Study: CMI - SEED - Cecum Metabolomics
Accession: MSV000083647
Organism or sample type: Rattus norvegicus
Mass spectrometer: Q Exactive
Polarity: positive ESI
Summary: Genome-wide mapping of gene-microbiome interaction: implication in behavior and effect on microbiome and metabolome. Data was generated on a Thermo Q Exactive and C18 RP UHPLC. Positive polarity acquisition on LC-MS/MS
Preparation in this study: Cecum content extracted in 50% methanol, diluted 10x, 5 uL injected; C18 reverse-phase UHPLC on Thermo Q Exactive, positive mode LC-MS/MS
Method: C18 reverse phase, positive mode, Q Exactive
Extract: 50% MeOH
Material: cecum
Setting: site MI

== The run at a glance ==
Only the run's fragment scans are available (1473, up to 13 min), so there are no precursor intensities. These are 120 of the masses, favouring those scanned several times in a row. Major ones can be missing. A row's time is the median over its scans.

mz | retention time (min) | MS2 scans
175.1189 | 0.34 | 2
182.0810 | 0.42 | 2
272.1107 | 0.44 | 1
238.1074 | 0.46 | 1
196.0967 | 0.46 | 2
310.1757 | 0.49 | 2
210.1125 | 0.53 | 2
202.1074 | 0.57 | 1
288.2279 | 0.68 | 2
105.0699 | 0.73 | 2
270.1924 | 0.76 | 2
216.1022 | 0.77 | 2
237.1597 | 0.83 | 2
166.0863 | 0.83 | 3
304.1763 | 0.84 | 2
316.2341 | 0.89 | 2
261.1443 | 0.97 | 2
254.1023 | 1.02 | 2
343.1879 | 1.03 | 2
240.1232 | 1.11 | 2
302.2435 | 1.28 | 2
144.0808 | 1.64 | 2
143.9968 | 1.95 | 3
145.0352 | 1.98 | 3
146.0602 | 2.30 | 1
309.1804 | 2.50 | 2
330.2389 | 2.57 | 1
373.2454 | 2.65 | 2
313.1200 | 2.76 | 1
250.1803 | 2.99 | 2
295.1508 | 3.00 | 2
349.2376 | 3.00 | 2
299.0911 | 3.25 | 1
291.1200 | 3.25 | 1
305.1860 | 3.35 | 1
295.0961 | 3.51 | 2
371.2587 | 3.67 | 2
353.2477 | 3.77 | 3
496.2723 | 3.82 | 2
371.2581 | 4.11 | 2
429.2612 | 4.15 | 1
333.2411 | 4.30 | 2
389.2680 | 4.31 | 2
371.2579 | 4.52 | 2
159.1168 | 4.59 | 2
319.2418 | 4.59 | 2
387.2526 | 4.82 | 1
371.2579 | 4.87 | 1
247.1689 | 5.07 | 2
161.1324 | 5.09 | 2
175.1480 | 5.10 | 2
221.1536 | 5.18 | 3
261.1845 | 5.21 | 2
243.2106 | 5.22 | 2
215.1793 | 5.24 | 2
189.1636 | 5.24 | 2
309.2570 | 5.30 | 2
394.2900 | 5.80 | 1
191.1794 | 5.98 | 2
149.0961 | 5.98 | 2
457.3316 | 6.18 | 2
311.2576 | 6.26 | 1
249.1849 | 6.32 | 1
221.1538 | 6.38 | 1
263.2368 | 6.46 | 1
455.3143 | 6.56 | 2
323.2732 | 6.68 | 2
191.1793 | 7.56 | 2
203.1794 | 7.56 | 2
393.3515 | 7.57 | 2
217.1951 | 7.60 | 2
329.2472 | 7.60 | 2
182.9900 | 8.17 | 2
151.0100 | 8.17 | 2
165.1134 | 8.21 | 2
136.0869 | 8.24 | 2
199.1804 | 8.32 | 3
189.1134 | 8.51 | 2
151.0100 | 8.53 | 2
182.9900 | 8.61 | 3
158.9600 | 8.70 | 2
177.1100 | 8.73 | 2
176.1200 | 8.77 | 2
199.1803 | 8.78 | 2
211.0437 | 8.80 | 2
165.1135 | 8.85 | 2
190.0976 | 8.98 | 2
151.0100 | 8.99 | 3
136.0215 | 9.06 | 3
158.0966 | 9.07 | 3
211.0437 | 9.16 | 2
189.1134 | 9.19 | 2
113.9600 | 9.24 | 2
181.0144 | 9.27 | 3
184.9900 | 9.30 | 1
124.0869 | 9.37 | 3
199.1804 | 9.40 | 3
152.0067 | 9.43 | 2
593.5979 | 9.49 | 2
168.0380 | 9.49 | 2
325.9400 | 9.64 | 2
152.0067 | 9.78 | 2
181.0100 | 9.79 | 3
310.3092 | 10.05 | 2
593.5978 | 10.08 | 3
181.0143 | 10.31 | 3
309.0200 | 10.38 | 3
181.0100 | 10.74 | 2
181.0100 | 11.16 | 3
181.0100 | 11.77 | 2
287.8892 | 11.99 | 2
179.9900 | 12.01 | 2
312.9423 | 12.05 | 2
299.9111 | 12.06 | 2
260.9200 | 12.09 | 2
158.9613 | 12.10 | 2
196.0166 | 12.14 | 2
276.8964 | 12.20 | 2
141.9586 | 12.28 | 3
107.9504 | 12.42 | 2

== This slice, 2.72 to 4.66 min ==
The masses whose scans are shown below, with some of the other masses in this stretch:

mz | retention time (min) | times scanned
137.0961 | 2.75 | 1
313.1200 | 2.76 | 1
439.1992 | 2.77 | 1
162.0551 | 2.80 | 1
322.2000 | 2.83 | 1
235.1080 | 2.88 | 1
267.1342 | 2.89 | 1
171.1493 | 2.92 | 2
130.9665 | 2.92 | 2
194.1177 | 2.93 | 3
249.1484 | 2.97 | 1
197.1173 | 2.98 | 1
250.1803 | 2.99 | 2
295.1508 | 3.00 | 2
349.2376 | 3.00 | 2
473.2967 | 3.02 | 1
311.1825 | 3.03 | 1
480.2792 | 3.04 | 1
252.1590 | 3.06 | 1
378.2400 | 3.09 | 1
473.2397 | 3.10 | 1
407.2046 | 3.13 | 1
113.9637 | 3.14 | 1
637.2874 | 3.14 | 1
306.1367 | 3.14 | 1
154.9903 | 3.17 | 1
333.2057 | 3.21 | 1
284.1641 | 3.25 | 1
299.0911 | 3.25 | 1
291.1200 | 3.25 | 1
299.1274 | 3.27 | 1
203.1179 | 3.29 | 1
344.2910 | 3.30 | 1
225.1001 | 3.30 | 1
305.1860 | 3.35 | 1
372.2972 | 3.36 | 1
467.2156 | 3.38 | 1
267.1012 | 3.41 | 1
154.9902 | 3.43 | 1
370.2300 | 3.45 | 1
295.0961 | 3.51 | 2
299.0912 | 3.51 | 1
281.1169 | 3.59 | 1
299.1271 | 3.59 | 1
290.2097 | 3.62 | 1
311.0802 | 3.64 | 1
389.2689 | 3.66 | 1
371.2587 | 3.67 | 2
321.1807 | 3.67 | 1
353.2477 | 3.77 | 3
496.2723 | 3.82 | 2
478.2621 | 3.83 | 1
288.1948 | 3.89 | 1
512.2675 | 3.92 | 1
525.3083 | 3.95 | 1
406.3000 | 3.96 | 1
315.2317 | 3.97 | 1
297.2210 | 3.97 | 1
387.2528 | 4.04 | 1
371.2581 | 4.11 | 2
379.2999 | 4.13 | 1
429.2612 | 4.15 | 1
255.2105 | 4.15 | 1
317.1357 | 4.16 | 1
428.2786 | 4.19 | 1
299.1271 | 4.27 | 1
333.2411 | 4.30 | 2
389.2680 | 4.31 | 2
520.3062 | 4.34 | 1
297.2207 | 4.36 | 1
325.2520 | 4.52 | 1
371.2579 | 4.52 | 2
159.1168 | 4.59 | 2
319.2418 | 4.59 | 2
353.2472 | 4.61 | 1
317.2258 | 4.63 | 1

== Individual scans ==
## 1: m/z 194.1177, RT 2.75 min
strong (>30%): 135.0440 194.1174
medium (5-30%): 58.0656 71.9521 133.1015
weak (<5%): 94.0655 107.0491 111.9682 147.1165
Tentatively (4-carboxyphenyl)methyl-trimethylazanium, C[N+](C)(C)Cc1ccc(C(=O)O)cc1 (C11H16NO2, [M]+). (p = 0.55).
Assigned peaks:
  194.1174: C11H16NO2+ (precursor)
  135.0440: C8H7O2+ loss of C3H9N
  133.1015: C10H13+ loss of CH3NO2
  107.0491: C7H7O+ loss of C4H9NO
  94.0655: C6H8N+
  58.0656: C3H8N+
Candidates for C11H16NO2 [M]+, with the chance of each:
  (4-carboxyphenyl)methyl-trimethylazanium, C[N+](C)(C)Cc1ccc(C(=O)O)cc1: 0.55
  (3-carboxyphenyl)methyl-trimethylazanium, C[N+](C)(C)Cc1cccc(C(=O)O)c1: 0.06
  not listed: 0.39

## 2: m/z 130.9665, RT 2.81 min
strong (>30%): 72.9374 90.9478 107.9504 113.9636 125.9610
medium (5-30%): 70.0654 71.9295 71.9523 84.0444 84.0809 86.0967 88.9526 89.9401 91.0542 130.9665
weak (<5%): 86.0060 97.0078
Reads as inorganic or metal-containing ion. (p = 0.80)

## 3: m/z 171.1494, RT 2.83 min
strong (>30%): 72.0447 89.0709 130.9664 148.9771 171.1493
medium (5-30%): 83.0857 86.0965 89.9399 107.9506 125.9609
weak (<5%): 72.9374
Best ion formula, uncertain: C9H19N2O+. Some main peaks are unassigned, so the spectrum may be mixed.

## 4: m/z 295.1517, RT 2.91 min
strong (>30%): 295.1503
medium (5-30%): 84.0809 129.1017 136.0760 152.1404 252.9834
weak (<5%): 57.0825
Low-mass fragments fit 136.0760 C8H10NO+, 84.0809 C5H10N+. Possible markers: 136.0760 (tyrosine immonium), 84.0809 (lysine or pipecolate immonium). Formula: undetermined. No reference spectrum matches.

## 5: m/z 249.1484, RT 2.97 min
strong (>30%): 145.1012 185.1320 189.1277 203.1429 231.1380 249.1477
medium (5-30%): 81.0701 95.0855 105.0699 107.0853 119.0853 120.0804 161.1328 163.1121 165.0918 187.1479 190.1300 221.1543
Formula C15H20O3, ion [M+H]+. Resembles Terrecyclic Acid (C=C1C(=O)CC2C3CCC(C(=O)O)C12CC3(C)C) but not peak for peak; possibly an isomer. Could also be Eremofortin B (C=C(C)C1CC2(C)C(=CC1=O)C1OC1C(O)C2C).
Assigned peaks:
  249.1477: C15H21O3+ (precursor)
  231.1380: C15H19O2+ loss of H2O
  221.1543: C14H21O2+ loss of CO
  203.1429: C14H19O+ loss of CH2O2
  189.1277: C13H17O+ loss of C2H4O2
  187.1479: C14H19+ loss of CH2O3
  185.1320: C14H17+ loss of CH2O2 + H2O
  165.0918: C10H13O2+ loss of C5H8O
  161.1328: C12H17+ loss of C3H4O3
  145.1012: C11H13+
  119.0853: C9H11+
  107.0853: C8H11+
  105.0699: C8H9+
  95.0855: C7H11+

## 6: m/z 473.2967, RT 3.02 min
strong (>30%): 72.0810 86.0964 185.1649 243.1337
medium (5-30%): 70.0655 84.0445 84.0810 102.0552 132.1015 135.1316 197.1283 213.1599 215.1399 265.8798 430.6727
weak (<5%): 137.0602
C22H41N4O7+; most likely C22H40N4O7 as [M+H]+. No structure assigned. (p = 0.98).
Assigned peaks:
  243.1337: C11H19N2O4+
  215.1399: C10H19N2O3+
  213.1599: C11H21N2O2+
  197.1283: C10H17N2O2+
  185.1649: C10H21N2O+
  137.0602: C8H9O2+
  132.1015: C6H14NO2+
  102.0552: C4H8NO2+
  86.0964: C5H12N+
  84.0810: C5H10N+
  84.0445: C4H6NO+
  72.0810: C4H10N+
  70.0655: C4H8N+

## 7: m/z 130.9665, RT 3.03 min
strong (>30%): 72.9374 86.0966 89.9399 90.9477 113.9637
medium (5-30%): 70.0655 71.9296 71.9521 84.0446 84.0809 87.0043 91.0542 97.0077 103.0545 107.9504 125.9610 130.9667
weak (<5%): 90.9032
Reads as iron adduct ion (FeC2H5NO2+). (p = 0.97)

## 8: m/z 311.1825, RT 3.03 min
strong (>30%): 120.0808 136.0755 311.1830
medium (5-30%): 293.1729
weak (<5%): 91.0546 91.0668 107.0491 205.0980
Ion C13H23N6O3+; neutral C13H22N6O3, RDBE 6; structure open.
Assigned peaks:
  311.1830: C13H23N6O3+ (precursor)
  293.1729: C13H21N6O2+ loss of H2O
  205.0980: C11H13N2O2+
  136.0755: C8H10NO+
  120.0808: C8H10N+
  107.0491: C7H7O+
  91.0546: C7H7+

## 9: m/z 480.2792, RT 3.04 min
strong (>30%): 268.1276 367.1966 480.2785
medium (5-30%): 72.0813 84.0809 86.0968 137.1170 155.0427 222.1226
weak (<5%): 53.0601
C21H39N5NaO6+; most likely C21H39N5O6 as [M+Na]+. No structure assigned. (p = 0.86).
Assigned peaks:
  480.2785: C21H39N5NaO6+ (precursor)
  268.1276: C10H19N3NaO4+
  155.0427: C4H8N2NaO3+
  86.0968: C5H12N+
  84.0809: C5H10N+
  72.0813: C4H10N+

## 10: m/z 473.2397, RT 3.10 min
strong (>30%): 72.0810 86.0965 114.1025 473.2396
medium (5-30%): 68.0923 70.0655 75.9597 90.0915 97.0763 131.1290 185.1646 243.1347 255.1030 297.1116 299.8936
Low-mass fragments fit 131.1290 C5H15N4+, 114.1025 C5H12N3+, 97.0763 C5H9N2+, 90.0915 C4H12NO+, 86.0965 C5H12N+, 72.0810 C4H10N+, 70.0655 C4H8N+. Possible markers: 86.0965 (leucine or isoleucine immonium). Ranked ion formulas (unconfirmed): C24H33N4O6+, score 0.26. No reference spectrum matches.

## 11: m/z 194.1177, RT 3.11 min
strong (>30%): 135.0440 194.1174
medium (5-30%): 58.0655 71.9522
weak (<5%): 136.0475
Tentatively (4-carboxyphenyl)methyl-trimethylazanium, C[N+](C)(C)Cc1ccc(C(=O)O)cc1 (C11H16NO2, [M]+). (p = 0.57).
Assigned peaks:
  194.1174: C11H16NO2+ (precursor)
  135.0440: C8H7O2+ loss of C3H9N
  58.0655: C3H8N+
Candidates for C11H16NO2 [M]+, with the chance of each:
  (4-carboxyphenyl)methyl-trimethylazanium, C[N+](C)(C)Cc1ccc(C(=O)O)cc1: 0.57
  (3-carboxyphenyl)methyl-trimethylazanium, C[N+](C)(C)Cc1cccc(C(=O)O)c1: 0.06
  not listed: 0.37

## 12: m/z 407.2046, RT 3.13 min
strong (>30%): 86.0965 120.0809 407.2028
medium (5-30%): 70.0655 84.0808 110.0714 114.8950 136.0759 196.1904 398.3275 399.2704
Low-mass fragments fit 136.0759 C8H10NO+, 120.0809 C8H10N+, 110.0714 C5H8N3+, 86.0965 C5H12N+, 84.0808 C5H10N+, 70.0655 C4H8N+. Possible markers: 136.0759 (tyrosine immonium), 120.0809 (phenylalanine immonium), 110.0714 (histidine immonium). Formula: undetermined. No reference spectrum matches.

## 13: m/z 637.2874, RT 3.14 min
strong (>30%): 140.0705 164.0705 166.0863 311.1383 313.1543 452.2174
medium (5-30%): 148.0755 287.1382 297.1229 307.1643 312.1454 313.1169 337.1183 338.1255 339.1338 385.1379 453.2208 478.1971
C33H41N4O9+; most likely C33H40N4O9 as [M+H]+. No structure assigned. (p = 0.90).
Assigned peaks:
  478.1971: C26H28N3O6+
  452.2174: C25H30N3O5+
  385.1379: C20H21N2O6+
  339.1338: C19H19N2O4+
  338.1255: C19H18N2O4+•
  337.1183: C19H17N2O4+
  313.1543: C18H21N2O3+
  313.1169: C14H19NO7+•
  312.1454: C15H22NO6+
  311.1383: C18H19N2O3+
  307.1643: C16H23N2O4+
  297.1229: C17H17N2O3+
  287.1382: C16H19N2O3+
  166.0863: C9H12NO2+
  164.0705: C9H10NO2+
  148.0755: C9H10NO+
  140.0705: C7H10NO2+
Candidates for C33H40N4O9 [M+H]+, with the chance of each:
  CC1=C(CCC(=O)O)C(=Cc2[nH]c(CC3NC(=O)C(C(O)CO)=C3C)c(C)c2CCC(=O)O)N=C1C=C1NC(=O)C(C)=C1CCO (in silico): 0.06
  Cc1c(C=O)[nH]c(Cc2[nH]c3c(c2C)C(=O)C(C(=O)O)C3c2[nH]c(CC3NC(=O)C(CO)C3C)c(C)c2CCC(=O)O)c1CCO (in silico): 0.05
  not listed: 0.89

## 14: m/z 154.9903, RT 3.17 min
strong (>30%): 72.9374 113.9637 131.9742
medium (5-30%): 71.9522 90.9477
Reads as inorganic or metal-containing ion. (p = 0.80)

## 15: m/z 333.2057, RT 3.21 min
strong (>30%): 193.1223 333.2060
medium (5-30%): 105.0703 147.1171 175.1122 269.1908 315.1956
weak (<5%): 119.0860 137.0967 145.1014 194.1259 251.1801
Ion formula C20H29O4+; adduct and structure open. (p = 1.00).
Assigned peaks:
  333.2060: C20H29O4+ (precursor)
  315.1956: C20H27O3+ loss of H2O
  269.1908: C19H25O+ loss of CH2O2 + H2O
  251.1801: C19H23+
  193.1223: C12H17O2+
  175.1122: C12H15O+
  147.1171: C11H15+
  145.1014: C11H13+
  137.0967: C9H13O+
  119.0860: C9H11+
  105.0703: C8H9+

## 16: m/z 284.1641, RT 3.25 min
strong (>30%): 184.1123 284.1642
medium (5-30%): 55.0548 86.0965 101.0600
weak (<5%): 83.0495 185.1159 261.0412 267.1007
C18H22NO2+; most likely C18H22NO2 as [M]+. No structure assigned. (p = 0.81).
Assigned peaks:
  284.1642: C18H22NO2+ (precursor)
  184.1123: C13H14N+
  101.0600: C5H9O2+
  86.0965: C5H12N+
  83.0495: C5H7O+
  55.0548: C4H7+
Candidates for C18H22NO2 [M]+, with the chance of each:
  Cc1cc(-c2ccccc2)cc(C)[n+]1CCCCC(=O)O (in silico): 0.15
  not listed: 0.85

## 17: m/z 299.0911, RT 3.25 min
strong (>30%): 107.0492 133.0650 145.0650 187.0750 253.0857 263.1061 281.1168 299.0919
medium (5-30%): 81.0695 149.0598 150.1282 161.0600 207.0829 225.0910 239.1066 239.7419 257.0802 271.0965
C17H15O5+; most likely C17H14O5 as [M+H]+. No structure assigned. (p = 0.72).
Assigned peaks:
  299.0919: C17H15O5+ (precursor)
  271.0965: C16H15O4+ loss of CO
  257.0802: C15H13O4+ loss of C2H2O
  253.0857: C16H13O3+ loss of CH2O2
  225.0910: C15H13O2+ loss of C2H2O3
  187.0750: C12H11O2+
  161.0600: C10H9O2+
  149.0598: C9H9O2+
  145.0650: C10H9O+
  133.0650: C9H9O+
  107.0492: C7H7O+
  81.0695: C6H9+

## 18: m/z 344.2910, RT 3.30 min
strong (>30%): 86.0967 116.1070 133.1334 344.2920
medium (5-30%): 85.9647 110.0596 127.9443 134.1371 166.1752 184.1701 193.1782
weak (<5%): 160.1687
C18H38N3O3+; most likely C18H37N3O3 as [M+H]+. No structure assigned. (p = 0.91). Likely class: Carboxylic acids and derivatives.
Assigned peaks:
  344.2920: C18H38N3O3+ (precursor)
  184.1701: C11H22NO+
  160.1687: C9H22NO+
  133.1334: C6H17N2O+
  116.1070: C6H14NO+
  110.0596: C6H8NO+
  86.0967: C5H12N+

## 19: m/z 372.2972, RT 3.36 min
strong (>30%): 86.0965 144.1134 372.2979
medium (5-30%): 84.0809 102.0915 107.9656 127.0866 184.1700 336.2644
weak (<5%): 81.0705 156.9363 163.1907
Low-mass fragments fit 144.1134 C6H14N3O+, 127.0866 C6H11N2O+, 102.0915 C5H12NO+, 86.0965 C5H12N+, 84.0809 C5H10N+, 81.0705 C6H9+. Possible markers: 86.0965 (leucine or isoleucine immonium). Ranked ion formulas (unconfirmed): C18H38N5O3+, score 0.49. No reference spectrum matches.

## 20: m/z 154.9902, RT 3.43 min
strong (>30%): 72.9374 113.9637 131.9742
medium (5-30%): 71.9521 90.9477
Reads as inorganic or metal-containing ion. (p = 0.80)

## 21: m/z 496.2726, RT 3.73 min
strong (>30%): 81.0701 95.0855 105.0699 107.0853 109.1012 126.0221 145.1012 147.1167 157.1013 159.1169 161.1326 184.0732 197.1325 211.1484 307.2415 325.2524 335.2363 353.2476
Formula only (level 4): ion C26H42NO6S+; adduct uncertain.
Assigned peaks:
  353.2476: C24H33O2+
  335.2363: C24H31O+
  325.2524: C23H33O+
  307.2415: C23H31+
  211.1484: C16H19+
  197.1325: C15H17+
  161.1326: C12H17+
  159.1169: C12H15+
  157.1013: C12H13+
  147.1167: C11H15+
  145.1012: C11H13+
  126.0221: C2H8NO3S+
  109.1012: C8H13+
  107.0853: C8H11+
  105.0699: C8H9+
  95.0855: C7H11+
  81.0701: C6H9+

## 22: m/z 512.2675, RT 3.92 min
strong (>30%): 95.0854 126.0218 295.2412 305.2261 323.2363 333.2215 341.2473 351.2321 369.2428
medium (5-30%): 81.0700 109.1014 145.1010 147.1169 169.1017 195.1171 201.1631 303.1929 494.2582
C26H42NO7S+; most likely C26H41NO7S as [M+H]+. No structure assigned. (p = 0.74). Likely class: Steroids and steroid derivatives.
Assigned peaks:
  494.2582: C26H40NO6S+ loss of H2O
  369.2428: C24H33O3+
  351.2321: C24H31O2+
  341.2473: C23H33O2+
  333.2215: C24H29O+
  323.2363: C23H31O+
  305.2261: C23H29+
  295.2412: C22H31+
  201.1631: C15H21+
  195.1171: C15H15+
  169.1017: C13H13+
  147.1169: C11H15+
  145.1010: C11H13+
  126.0218: C2H8NO3S+
  109.1014: C8H13+
  95.0854: C7H11+
  81.0700: C6H9+

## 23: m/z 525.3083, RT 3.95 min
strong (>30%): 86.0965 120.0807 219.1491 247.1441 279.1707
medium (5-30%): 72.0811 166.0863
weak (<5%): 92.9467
Ion formula C29H41N4O5+; adduct and structure open. (p = 0.99).
Assigned peaks:
  279.1707: C15H23N2O3+
  247.1441: C14H19N2O2+
  219.1491: C13H19N2O+
  166.0863: C9H12NO2+
  120.0807: C8H10N+
  86.0965: C5H12N+
  72.0811: C4H10N+

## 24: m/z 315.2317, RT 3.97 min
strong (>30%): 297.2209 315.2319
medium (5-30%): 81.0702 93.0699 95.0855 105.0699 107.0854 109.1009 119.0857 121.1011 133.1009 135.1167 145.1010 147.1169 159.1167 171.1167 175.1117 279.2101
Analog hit: pregnenolone | CC(=O)C1CCC2C3CC=C4CC(O)CCC4(C)C3CCC12C | [M+H]+ | delta -2.0157 | -H2. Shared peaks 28, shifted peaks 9. Formula C21H30O2, [M+H]+. Probably two fewer hydrogens (one more ring or double bond); the site is not known. Treat the relationship as a lead only.
Assigned peaks:
  315.2319: C21H31O2+ (precursor)
  297.2209: C21H29O+ loss of H2O
  279.2101: C21H27+ loss of 2 H2O
  175.1117: C12H15O+
  171.1167: C13H15+
  159.1167: C12H15+
  147.1169: C11H15+
  145.1010: C11H13+
  135.1167: C10H15+
  133.1009: C10H13+
  121.1011: C9H13+
  119.0857: C9H11+
  109.1009: C8H13+
  107.0854: C8H11+
  105.0699: C8H9+
  95.0855: C7H11+
  93.0699: C7H9+
  81.0702: C6H9+

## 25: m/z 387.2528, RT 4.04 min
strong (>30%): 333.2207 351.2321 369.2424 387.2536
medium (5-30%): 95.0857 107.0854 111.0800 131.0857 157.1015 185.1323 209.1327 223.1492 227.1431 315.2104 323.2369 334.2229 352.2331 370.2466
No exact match. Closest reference: 3alpha,6beta,7beta,12alpha-Tetrahydroxy-5beta-cholan-24-oic Acid, CC(CCC(=O)O)C1CCC2C3C(O)C(O)C4CC(O)CCC4(C)C3CC(O)C12C ([M+H-2H2O]+ 389.2686), shifted by -2.0157 (-H2). 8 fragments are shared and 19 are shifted. That gives C24H35O4+. The scaffold is a hypothesis.
Assigned peaks:
  387.2536: C24H35O4+ (precursor)
  369.2424: C24H33O3+ loss of H2O
  351.2321: C24H31O2+ loss of 2 H2O
  333.2207: C24H29O+ loss of 3 H2O
  323.2369: C23H31O+ loss of CH2O2 + H2O
  315.2104: C24H27+
  227.1431: C16H19O+
  209.1327: C16H17+
  185.1323: C14H17+
  157.1015: C12H13+
  131.0857: C10H11+
  107.0854: C8H11+
  95.0857: C7H11+

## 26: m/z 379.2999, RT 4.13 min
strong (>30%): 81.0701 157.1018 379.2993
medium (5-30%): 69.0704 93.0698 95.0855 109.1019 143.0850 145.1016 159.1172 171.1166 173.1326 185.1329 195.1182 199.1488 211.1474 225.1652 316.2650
Ion formula C27H39O+; adduct and structure open. (p = 1.00). Likely class: Steroids and steroid derivatives.
Assigned peaks:
  379.2993: C27H39O+ (precursor)
  211.1474: C16H19+
  199.1488: C15H19+
  185.1329: C14H17+
  173.1326: C13H17+
  171.1166: C13H15+
  159.1172: C12H15+
  157.1018: C12H13+
  145.1016: C11H13+
  143.0850: C11H11+
  109.1019: C8H13+
  95.0855: C7H11+
  93.0698: C7H9+
  81.0701: C6H9+
  69.0704: C5H9+

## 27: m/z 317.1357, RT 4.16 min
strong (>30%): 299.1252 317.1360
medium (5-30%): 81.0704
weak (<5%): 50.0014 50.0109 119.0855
Ion formula C16H22NaO5+; adduct and structure open. (p = 0.93).
Assigned peaks:
  317.1360: C16H22NaO5+ (precursor)
  299.1252: C16H20NaO4+ loss of H2O
  119.0855: C9H11+
  81.0704: C6H9+

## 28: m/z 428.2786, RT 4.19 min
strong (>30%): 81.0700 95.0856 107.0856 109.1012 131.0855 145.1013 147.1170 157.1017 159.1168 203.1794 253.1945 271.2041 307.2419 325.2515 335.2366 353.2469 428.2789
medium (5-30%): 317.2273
Ion formula C26H38NO4+; adduct and structure open. (p = 0.92). Likely class: Steroids and steroid derivatives.
Assigned peaks:
  428.2789: C26H38NO4+ (precursor)
  353.2469: C24H33O2+ loss of C2H5NO2
  335.2366: C24H31O+ loss of C2H7NO3
  325.2515: C23H33O+
  317.2273: C24H29+
  307.2419: C23H31+
  253.1945: C19H25+
  203.1794: C15H23+
  159.1168: C12H15+
  157.1017: C12H13+
  147.1170: C11H15+
  145.1013: C11H13+
  131.0855: C10H11+
  109.1012: C8H13+
  107.0856: C8H11+
  95.0856: C7H11+
  81.0700: C6H9+

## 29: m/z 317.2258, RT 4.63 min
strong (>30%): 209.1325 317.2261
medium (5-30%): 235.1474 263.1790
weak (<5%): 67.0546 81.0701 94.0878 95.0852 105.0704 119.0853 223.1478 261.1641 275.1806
Best ion formula, uncertain: C24H29+. (p = 0.83).
Assigned peaks:
  317.2261: C24H29+ (precursor)
  263.1790: C20H23+ loss of C4H6
  261.1641: C20H21+ loss of C4H8
  235.1474: C18H19+ loss of C6H10
  223.1478: C17H19+ loss of C7H10
  209.1325: C16H17+
  119.0853: C9H11+
  105.0704: C8H9+
  95.0852: C7H11+
  81.0701: C6H9+
  67.0546: C5H7+

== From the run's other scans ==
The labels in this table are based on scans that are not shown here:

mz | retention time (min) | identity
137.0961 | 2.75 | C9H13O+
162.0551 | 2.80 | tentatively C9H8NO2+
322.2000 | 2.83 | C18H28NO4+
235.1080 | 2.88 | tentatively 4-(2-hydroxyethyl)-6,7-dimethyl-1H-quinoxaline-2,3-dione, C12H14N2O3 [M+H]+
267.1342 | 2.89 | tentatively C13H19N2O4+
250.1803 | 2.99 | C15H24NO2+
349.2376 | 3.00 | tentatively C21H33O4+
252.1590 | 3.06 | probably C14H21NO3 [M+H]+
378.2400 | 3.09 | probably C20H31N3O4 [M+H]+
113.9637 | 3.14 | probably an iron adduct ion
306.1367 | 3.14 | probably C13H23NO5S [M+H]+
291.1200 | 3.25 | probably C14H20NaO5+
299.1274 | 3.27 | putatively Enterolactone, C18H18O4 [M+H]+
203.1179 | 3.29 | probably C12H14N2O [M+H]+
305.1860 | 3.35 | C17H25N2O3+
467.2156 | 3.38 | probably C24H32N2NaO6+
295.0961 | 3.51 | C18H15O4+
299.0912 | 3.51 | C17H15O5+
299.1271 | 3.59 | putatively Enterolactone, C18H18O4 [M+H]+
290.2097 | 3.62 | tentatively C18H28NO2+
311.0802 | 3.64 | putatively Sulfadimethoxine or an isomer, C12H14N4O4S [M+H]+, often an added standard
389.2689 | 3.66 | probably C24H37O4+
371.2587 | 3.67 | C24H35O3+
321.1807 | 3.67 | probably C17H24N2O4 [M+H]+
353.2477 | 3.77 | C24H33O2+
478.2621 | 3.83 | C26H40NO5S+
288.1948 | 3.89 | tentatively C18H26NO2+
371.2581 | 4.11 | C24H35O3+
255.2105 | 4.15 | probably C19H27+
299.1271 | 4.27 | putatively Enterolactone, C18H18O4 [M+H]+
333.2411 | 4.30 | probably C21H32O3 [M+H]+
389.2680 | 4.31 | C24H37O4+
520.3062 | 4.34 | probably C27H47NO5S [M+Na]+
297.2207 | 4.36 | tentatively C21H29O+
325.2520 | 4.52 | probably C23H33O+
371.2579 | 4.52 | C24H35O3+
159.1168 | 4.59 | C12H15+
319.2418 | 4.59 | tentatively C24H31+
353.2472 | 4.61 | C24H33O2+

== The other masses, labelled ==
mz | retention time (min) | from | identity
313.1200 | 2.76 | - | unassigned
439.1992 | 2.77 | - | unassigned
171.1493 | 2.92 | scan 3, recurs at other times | tentatively C9H19N2O+ (the spectrum may be mixed) (perhaps background, or a peak's tail)
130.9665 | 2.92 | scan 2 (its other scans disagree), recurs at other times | probably an inorganic or metal-containing ion (perhaps background, or a peak's tail)
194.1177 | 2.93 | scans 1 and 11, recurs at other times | tentatively (4-carboxyphenyl)methyl-trimethylazanium, C11H16NO2 [M]+, usually a lab contaminant (perhaps background, or a peak's tail)
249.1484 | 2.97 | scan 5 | tentatively Terrecyclic Acid or an isomer, C15H20O3 [M+H]+
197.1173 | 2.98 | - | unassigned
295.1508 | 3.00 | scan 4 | unassigned
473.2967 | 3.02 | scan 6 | probably C22H40N4O7 [M+H]+
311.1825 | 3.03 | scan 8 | C13H23N6O3+
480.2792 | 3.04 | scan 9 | probably C21H39N5O6 [M+Na]+
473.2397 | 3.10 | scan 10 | unassigned
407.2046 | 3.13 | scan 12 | unassigned
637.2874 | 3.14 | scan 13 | probably C33H40N4O9 [M+H]+
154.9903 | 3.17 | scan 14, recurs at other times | probably an inorganic or metal-containing ion (perhaps background, or a peak's tail)
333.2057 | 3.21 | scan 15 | C20H29O4+
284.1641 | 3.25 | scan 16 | probably C18H22NO2 [M]+
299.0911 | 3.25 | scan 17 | probably C17H14O5 [M+H]+
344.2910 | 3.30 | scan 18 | probably C18H37N3O3 [M+H]+
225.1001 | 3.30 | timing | probably [M+Na]+ of the molecule that gives 203.1179 (C12H14N2O)
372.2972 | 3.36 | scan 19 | unassigned
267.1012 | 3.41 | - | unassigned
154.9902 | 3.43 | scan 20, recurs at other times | probably an inorganic or metal-containing ion (perhaps background, or a peak's tail)
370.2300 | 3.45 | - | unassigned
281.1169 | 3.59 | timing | probably [M+H-H2O]+ of the molecule that gives 299.1271 (putatively Enterolactone)
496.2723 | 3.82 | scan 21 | C26H42NO6S+
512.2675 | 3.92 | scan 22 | probably C26H41NO7S [M+H]+
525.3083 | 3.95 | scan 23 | C29H41N4O5+
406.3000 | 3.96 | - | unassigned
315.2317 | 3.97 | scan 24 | probably C21H30O2 [M+H]+
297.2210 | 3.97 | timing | probably [M+H-H2O]+ of the molecule that gives 315.2317 (C21H30O2)
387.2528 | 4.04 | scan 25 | C24H35O4+
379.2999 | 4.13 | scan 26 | C27H39O+
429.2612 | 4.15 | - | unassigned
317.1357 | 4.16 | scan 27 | C16H22NaO5+
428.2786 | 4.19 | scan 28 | C26H38NO4+
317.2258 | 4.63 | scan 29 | tentatively C24H29+

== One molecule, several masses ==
- At 3.29 min, 2 masses probably come from one molecule, C12H14N2O: 203.1179 [M+H]+ and 225.1001 [M+Na]+.
- At 3.59 min, 2 masses probably come from one molecule, putatively Enterolactone (C18H18O4): 299.1271 [M+H]+ and 281.1169 [M+H-H2O]+.
- At 3.97 min, 2 masses probably come from one molecule, C21H30O2: 315.2317 [M+H]+ and 297.2210 [M+H-H2O]+.